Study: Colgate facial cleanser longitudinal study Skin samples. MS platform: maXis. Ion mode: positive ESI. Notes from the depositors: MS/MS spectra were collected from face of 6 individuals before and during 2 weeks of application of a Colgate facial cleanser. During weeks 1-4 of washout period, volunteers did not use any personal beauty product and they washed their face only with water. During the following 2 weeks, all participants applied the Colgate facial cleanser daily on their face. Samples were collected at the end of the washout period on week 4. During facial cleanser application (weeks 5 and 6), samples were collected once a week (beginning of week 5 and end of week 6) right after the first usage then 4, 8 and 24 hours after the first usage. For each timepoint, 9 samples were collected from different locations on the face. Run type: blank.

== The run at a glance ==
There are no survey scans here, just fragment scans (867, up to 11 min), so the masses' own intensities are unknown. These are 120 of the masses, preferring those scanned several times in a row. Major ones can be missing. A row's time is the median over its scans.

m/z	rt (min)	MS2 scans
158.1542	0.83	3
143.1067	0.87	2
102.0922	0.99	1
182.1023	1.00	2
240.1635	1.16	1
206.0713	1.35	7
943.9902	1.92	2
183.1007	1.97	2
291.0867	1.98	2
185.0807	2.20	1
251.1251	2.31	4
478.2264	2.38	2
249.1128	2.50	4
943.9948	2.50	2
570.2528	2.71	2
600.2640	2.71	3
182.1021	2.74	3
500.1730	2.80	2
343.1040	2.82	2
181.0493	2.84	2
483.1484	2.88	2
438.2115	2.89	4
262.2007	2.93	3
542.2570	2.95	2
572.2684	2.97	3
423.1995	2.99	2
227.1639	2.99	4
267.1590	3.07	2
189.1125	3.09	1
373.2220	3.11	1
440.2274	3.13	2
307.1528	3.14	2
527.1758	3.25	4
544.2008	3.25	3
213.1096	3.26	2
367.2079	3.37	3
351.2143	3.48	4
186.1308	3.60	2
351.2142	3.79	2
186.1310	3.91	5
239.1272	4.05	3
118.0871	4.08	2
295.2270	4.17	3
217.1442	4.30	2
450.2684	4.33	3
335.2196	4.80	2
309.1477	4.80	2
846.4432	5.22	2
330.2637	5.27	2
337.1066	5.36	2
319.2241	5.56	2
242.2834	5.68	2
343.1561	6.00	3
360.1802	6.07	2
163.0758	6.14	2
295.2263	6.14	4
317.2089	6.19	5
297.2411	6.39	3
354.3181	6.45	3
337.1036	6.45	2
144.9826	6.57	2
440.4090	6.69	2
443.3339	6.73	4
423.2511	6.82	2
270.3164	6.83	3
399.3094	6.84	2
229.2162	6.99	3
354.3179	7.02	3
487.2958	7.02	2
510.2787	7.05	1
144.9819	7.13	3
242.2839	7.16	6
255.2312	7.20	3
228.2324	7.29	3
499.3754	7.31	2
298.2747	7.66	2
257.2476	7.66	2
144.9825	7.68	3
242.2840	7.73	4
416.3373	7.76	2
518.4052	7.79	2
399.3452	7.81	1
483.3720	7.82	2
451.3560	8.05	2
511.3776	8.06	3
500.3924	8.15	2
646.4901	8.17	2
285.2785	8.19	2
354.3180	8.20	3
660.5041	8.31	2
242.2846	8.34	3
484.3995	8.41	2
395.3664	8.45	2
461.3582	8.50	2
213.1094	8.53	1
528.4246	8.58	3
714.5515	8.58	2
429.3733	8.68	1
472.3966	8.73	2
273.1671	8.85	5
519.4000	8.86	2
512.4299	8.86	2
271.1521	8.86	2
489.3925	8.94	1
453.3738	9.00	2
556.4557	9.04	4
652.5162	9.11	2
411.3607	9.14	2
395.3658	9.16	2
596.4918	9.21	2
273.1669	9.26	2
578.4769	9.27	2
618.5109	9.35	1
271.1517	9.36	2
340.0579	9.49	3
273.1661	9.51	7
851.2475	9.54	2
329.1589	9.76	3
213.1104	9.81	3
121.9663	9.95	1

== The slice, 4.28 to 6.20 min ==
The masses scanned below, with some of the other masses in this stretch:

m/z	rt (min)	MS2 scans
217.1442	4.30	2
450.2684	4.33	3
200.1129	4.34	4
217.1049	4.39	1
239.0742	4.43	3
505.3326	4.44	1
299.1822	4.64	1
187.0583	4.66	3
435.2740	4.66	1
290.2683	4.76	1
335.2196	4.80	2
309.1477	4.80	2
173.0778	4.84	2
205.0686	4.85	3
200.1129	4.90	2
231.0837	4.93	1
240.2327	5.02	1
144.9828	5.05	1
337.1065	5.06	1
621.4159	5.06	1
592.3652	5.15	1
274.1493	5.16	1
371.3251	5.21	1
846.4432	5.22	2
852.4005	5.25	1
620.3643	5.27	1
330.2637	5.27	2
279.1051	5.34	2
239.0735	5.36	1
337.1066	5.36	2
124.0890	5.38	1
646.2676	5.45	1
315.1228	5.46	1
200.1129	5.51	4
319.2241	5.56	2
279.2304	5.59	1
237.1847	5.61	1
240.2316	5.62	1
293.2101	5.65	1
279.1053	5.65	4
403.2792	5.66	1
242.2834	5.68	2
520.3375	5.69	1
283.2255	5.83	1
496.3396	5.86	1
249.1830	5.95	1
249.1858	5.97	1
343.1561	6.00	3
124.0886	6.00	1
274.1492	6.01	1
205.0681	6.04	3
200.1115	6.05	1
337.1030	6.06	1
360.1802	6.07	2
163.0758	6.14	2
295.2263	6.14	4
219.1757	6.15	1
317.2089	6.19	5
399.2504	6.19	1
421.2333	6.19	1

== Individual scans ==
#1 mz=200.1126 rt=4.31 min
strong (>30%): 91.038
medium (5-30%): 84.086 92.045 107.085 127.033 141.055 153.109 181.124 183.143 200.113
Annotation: Ion formula C6H18NO6+; adduct and structure open. This scan alone may not settle the call.

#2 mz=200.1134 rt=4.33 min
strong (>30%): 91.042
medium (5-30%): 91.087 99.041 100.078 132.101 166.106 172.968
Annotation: Tentative composition C6H18NO6+. This scan alone may not settle the call. Estimated probability 0.87.

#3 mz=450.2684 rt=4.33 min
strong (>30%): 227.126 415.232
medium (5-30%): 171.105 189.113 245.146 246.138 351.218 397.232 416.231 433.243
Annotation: Tentative composition C21H40NO9+.
Annotated peaks:
  433.243: C21H37O9+ (loss of NH3)
  415.232: C21H35O8+ (loss of H2O + NH3)
  351.218: C20H31O5+
  227.126: C12H19O4+
  189.113: C9H17O4+

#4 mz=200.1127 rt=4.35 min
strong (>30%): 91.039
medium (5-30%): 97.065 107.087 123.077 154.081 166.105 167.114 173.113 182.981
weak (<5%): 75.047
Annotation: Likely formula C6H14O6 ([M+NH4]+, ion C6H18NO6+). This scan alone may not settle the call. Estimated probability 0.90.
Annotated peaks:
  91.039: C3H7O3+

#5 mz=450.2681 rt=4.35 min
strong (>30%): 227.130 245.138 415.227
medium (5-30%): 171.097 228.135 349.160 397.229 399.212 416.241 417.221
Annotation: Ion formula C21H40NO9+; adduct and structure open. This scan alone may not settle the call.

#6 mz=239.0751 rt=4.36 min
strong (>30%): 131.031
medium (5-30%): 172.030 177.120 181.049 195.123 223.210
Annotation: Tentative composition C10H9F2N4O+. This scan alone may not settle the call.

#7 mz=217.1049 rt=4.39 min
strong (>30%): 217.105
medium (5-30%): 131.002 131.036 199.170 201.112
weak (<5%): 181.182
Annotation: Tentative composition C10H17O5+. This scan alone may not settle the call.

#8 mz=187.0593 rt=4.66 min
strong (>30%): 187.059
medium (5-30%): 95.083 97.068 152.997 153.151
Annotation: Tentative composition C8H11O5+.

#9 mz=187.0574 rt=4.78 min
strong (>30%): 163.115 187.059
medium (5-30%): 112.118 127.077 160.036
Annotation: Tentative composition C6H12NaO5+. Another ion of the same compound would help confirm this.

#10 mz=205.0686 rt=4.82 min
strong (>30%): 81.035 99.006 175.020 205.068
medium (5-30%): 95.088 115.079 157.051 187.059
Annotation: Tentative composition C6H14NaO6+. This scan alone may not settle the call. Estimated probability 0.87.
Annotated peaks:
  205.068: C6H14NaO6+ precursor
  175.020: C4H8NaO6+ (loss of C2H6)
  99.006: C2H4NaO3+

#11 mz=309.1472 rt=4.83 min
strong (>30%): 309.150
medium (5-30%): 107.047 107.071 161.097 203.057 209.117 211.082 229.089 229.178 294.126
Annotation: Tentative composition C20H21O3+. This scan alone may not settle the call.

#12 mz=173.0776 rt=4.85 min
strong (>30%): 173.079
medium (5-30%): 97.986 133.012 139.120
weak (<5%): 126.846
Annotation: Tentative composition C6H14NaO4+. This scan alone may not settle the call.

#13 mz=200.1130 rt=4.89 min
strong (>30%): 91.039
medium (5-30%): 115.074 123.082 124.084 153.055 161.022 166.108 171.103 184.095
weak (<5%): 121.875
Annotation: Likely formula C6H14O6 ([M+NH4]+, ion C6H18NO6+). This scan alone may not settle the call. Estimated probability 0.89.
Annotated peaks:
  91.039: C3H7O3+

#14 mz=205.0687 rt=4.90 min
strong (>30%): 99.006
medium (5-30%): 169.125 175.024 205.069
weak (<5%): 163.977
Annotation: Tentative composition C6H14NaO6+. This scan alone may not settle the call. Estimated probability 0.78.
Annotated peaks:
  205.069: C6H14NaO6+ precursor
  99.006: C2H4NaO3+

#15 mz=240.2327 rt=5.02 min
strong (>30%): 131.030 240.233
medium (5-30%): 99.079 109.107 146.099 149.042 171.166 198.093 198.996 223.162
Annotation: Tentative composition C15H30NO+. This scan alone may not settle the call. Much of the strong signal is not assigned to this ion.

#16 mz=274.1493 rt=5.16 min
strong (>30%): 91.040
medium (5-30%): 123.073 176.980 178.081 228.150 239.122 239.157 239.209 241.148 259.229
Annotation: Not annotated.

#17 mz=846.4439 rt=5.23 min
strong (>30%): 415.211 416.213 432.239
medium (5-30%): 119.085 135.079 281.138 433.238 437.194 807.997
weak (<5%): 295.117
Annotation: Likely formula C24H30O6 ([2M+NH4]+, ion C48H64NO12+). Another ion of the same compound would help confirm this. Estimated probability 0.81.
Annotated peaks:
  437.194: C26H29O6+
  433.238: C28H33O4+
  432.239: C24H34NO6+
  415.211: C24H31O6+
  281.138: C15H21O5+
  135.079: C9H11O+
  119.085: C9H11+

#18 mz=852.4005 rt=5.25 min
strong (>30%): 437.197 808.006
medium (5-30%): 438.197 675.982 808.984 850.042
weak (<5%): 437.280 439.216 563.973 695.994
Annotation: Tentative composition C48H60NaO12+. What was isolated is the M+1 isotope of that ion. Estimated probability 0.71.

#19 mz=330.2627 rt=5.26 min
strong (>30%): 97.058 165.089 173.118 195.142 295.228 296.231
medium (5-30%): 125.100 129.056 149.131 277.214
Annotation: Tentative composition C18H36NO4+. Much of the strong signal is not assigned to this ion.

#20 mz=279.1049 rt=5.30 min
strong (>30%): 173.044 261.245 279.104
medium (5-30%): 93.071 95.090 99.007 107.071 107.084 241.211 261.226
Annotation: Fragments with one fitting formula: 107.071 C4H11O3+, 93.071 C7H9+.

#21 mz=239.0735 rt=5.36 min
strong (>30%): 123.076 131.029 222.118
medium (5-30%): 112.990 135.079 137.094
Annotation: Tentative composition C10H9F2N4O+. Estimated probability 0.66.

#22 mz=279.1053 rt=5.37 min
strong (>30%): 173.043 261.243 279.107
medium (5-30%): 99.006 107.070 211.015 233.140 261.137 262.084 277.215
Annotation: Fragments with one fitting formula: 107.070 C4H11O3+.

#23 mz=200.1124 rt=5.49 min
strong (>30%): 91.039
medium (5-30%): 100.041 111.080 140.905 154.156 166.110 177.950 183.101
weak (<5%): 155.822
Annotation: Likely formula C6H14O6 ([M+NH4]+, ion C6H18NO6+). This scan alone may not settle the call. Estimated probability 0.88.
Annotated peaks:
  91.039: C3H7O3+

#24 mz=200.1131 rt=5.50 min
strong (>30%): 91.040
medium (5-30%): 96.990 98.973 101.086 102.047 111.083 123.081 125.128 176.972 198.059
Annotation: Ion formula C6H18NO6+; adduct and structure open. This scan alone may not settle the call.

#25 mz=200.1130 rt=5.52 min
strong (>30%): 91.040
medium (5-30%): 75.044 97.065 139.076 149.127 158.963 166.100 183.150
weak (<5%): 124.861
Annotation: Likely formula C6H14O6 ([M+NH4]+, ion C6H18NO6+). This scan alone may not settle the call. Estimated probability 0.87.
Annotated peaks:
  91.040: C3H7O3+
  75.044: C3H7O2+

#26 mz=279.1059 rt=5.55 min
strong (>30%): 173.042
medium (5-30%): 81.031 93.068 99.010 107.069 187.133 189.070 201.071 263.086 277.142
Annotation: Fragments with one fitting formula: 107.069 C4H11O3+.

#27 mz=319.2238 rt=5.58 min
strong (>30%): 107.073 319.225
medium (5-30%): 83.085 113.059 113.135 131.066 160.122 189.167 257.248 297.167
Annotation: Tentative composition C20H31O3+. This scan alone may not settle the call.

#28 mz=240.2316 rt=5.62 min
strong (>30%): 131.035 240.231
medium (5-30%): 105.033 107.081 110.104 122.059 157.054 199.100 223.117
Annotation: Tentative composition C15H30NO+. This scan alone may not settle the call.

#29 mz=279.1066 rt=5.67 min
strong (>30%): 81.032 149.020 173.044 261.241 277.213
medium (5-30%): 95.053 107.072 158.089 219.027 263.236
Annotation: Not annotated.

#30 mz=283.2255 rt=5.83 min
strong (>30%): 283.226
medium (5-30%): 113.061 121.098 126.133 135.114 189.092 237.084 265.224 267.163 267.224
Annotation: Tentative composition C17H31O3+. This scan alone may not settle the call.

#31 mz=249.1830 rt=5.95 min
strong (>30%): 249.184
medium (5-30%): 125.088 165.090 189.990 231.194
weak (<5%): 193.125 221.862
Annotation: Ion formula C16H25O2+; adduct and structure open. This scan alone may not settle the call.

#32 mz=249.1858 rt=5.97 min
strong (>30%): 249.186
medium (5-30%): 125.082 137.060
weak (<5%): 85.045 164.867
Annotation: Tentative composition C16H25O2+.

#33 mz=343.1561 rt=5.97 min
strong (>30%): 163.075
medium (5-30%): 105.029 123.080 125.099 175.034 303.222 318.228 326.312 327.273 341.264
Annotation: Ion formula C20H23O5+; adduct and structure open. This scan alone may not settle the call. Much of the strong signal is not assigned to this ion.

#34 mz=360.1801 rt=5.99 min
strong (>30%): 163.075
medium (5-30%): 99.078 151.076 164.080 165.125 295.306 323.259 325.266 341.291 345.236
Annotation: Tentative composition C20H26NO5+. Estimated probability 0.64.
Annotated peaks:
  163.075: C10H11O2+
  151.076: C9H11O2+

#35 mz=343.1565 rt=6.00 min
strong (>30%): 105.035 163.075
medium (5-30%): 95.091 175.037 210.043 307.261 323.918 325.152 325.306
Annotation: Ion formula C20H23O5+; adduct and structure open. This scan alone may not settle the call. Much of the strong signal is not assigned to this ion.

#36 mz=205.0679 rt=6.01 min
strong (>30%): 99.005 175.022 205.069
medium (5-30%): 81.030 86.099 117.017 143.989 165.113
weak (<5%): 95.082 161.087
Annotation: Tentative composition C6H14NaO6+. Another ion of the same compound would help confirm this. Estimated probability 0.66.
Annotated peaks:
  205.069: C6H14NaO6+ precursor
  175.022: C4H8NaO6+ (loss of C2H6)
  117.017: C4H5O4+
  99.005: C2H4NaO3+
  81.030: C3H6NaO+

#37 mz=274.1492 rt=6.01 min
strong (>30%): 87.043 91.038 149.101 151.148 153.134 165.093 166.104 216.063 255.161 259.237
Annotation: Fragments with one fitting formula: 151.148 C11H19+, 87.043 C4H7O2+.

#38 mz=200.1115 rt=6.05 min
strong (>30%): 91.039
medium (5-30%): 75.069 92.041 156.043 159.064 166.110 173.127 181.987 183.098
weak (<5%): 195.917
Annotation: Likely formula C6H14O6 ([M+NH4]+, ion C6H18NO6+). This scan alone may not settle the call. Estimated probability 0.89.
Annotated peaks:
  91.039: C3H7O3+

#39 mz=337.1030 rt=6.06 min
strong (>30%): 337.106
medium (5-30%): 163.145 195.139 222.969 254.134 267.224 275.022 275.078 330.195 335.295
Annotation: Ion formula C18H18NaO5+; adduct and structure open. Another ion of the same compound would help confirm this. Much of the strong signal is not assigned to this ion.

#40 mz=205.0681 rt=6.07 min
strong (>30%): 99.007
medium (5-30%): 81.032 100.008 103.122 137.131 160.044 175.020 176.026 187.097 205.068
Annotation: Likely formula C6H14O6 ([M+Na]+, ion C6H14NaO6+). Another ion of the same compound would help confirm this. Estimated probability 0.80.
Annotated peaks:
  205.068: C6H14NaO6+ precursor
  175.020: C4H8NaO6+ (loss of C2H6)
  99.007: C4H3O3+
  81.032: C3H6NaO+

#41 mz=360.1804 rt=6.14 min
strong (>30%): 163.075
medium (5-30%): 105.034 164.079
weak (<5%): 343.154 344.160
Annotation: [M+NH4]+ of C20H22O5; best candidate, uncertain: Di(propylene glycol) dibenzoate, CC(COCC(C)OC(=O)c1ccccc1)OC(=O)c1ccccc1. Estimated probability 0.63.
Annotated peaks:
  163.075: C10H11O2+
  105.034: C7H5O+
Candidates for C20H22O5 [M+NH4]+, with the chance of each:
  Di(propylene glycol) dibenzoate, CC(COCC(C)OC(=O)c1ccccc1)OC(=O)c1ccccc1 63%
  2-(2-benzoyloxypropoxy)propyl benzoate, CC(COC(=O)c1ccccc1)OCC(C)OC(=O)c1ccccc1 14%
  2-(1-benzoyloxypropan-2-yloxy)propyl benzoate, CC(COC(=O)c1ccccc1)OC(C)COC(=O)c1ccccc1 6%
  3-(3-benzoyloxypropoxy)propyl benzoate, O=C(OCCCOCCCOC(=O)c1ccccc1)c1ccccc1 4%
  other 13%

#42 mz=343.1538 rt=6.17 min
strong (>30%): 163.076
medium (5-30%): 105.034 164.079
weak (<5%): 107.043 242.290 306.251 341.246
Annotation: Elutes with scan 41, and together they fit one molecule, C20H22O5, as [M+NH4]+ there and [M+H]+ here. [M+H]+ of C20H22O5; best candidate, uncertain: Di(propylene glycol) dibenzoate, CC(COCC(C)OC(=O)c1ccccc1)OC(=O)c1ccccc1. This scan alone may not settle the call. Estimated probability 0.51.
Annotated peaks:
  163.076: C10H11O2+
  105.034: C7H5O+
Candidates for C20H22O5 [M+H]+, with the chance of each:
  Di(propylene glycol) dibenzoate, CC(COCC(C)OC(=O)c1ccccc1)OC(=O)c1ccccc1 51%
  2-(2-benzoyloxypropoxy)propyl benzoate, CC(COC(=O)c1ccccc1)OCC(C)OC(=O)c1ccccc1 7%
  3-(3-benzoyloxypropoxy)propyl benzoate, O=C(OCCCOCCCOC(=O)c1ccccc1)c1ccccc1 6%
  other 36%

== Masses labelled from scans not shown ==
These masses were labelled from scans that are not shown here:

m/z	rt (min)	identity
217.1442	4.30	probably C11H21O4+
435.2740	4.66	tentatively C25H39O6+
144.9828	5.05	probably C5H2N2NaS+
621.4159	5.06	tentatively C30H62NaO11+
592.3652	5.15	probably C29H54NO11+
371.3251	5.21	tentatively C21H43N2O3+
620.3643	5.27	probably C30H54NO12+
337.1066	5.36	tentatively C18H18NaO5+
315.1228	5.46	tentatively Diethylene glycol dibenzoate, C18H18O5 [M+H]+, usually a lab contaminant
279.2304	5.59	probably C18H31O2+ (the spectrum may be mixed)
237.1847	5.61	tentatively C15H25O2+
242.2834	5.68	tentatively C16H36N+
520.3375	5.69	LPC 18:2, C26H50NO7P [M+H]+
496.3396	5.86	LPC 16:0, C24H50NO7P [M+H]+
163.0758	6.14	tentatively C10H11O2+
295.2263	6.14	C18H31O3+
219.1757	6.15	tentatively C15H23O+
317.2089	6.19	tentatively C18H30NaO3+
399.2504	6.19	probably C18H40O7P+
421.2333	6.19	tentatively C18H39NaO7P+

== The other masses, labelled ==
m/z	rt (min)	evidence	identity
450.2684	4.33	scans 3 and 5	tentatively C21H40NO9+
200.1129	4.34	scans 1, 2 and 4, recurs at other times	probably C6H14O6 [M+NH4]+ (perhaps background, or a peak's tail)
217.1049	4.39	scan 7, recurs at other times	tentatively C10H17O5+ (perhaps background, or a peak's tail)
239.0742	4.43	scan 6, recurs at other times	tentatively C10H9F2N4O+ (perhaps background, or a peak's tail)
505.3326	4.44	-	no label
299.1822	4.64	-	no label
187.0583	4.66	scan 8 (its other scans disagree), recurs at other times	tentatively C8H11O5+ (perhaps background, or a peak's tail)
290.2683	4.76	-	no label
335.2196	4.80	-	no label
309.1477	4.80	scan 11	tentatively C20H21O3+
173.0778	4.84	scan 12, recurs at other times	tentatively C6H14NaO4+ (perhaps background, or a peak's tail)
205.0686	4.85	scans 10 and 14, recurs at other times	tentatively C6H14NaO6+ (perhaps background, or a peak's tail)
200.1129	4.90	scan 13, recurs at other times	probably C6H14O6 [M+NH4]+ (perhaps background, or a peak's tail)
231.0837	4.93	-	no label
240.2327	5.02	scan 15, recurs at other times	tentatively C15H30NO+ (the spectrum may be mixed) (perhaps background, or a peak's tail)
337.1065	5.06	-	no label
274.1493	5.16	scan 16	no label
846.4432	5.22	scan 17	probably C24H30O6 [2M+NH4]+
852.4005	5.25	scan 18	perhaps an isotope peak of C48H60NaO12+
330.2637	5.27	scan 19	tentatively C18H36NO4+ (the spectrum may be mixed)
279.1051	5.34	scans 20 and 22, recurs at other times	no label (perhaps background, or a peak's tail)
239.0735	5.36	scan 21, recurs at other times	tentatively C10H9F2N4O+ (perhaps background, or a peak's tail)
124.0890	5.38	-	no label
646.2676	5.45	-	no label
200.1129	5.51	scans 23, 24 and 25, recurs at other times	probably C6H14O6 [M+NH4]+ (perhaps background, or a peak's tail)
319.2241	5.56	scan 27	tentatively C20H31O3+
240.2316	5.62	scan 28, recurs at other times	tentatively C15H30NO+ (perhaps background, or a peak's tail)
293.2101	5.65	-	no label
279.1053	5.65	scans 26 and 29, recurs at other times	no label (perhaps background, or a peak's tail)
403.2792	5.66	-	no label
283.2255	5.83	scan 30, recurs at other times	tentatively C17H31O3+ (perhaps background, or a peak's tail)
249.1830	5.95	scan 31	probably C16H25O2+
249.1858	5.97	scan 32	tentatively C16H25O2+
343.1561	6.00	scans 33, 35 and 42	tentatively Di(propylene glycol) dibenzoate, C20H22O5 [M+H]+, usually a lab contaminant
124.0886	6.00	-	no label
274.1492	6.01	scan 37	no label
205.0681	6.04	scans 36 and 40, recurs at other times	probably C6H14O6 [M+Na]+ (perhaps background, or a peak's tail)
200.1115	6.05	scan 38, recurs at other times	probably C6H14O6 [M+NH4]+ (perhaps background, or a peak's tail)
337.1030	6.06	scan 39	probably C18H18NaO5+ (the spectrum may be mixed)
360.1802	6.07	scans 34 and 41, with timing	probably [M+NH4]+ of the molecule that gives 343.1561 (tentatively Di(propylene glycol) dibenzoate), usually a lab contaminant

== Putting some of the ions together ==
- At 6.00 min, 2 masses probably come from one molecule, tentatively Di(propylene glycol) dibenzoate (C20H22O5), usually a lab contaminant: 343.1561 [M+H]+ and 360.1802 [M+NH4]+.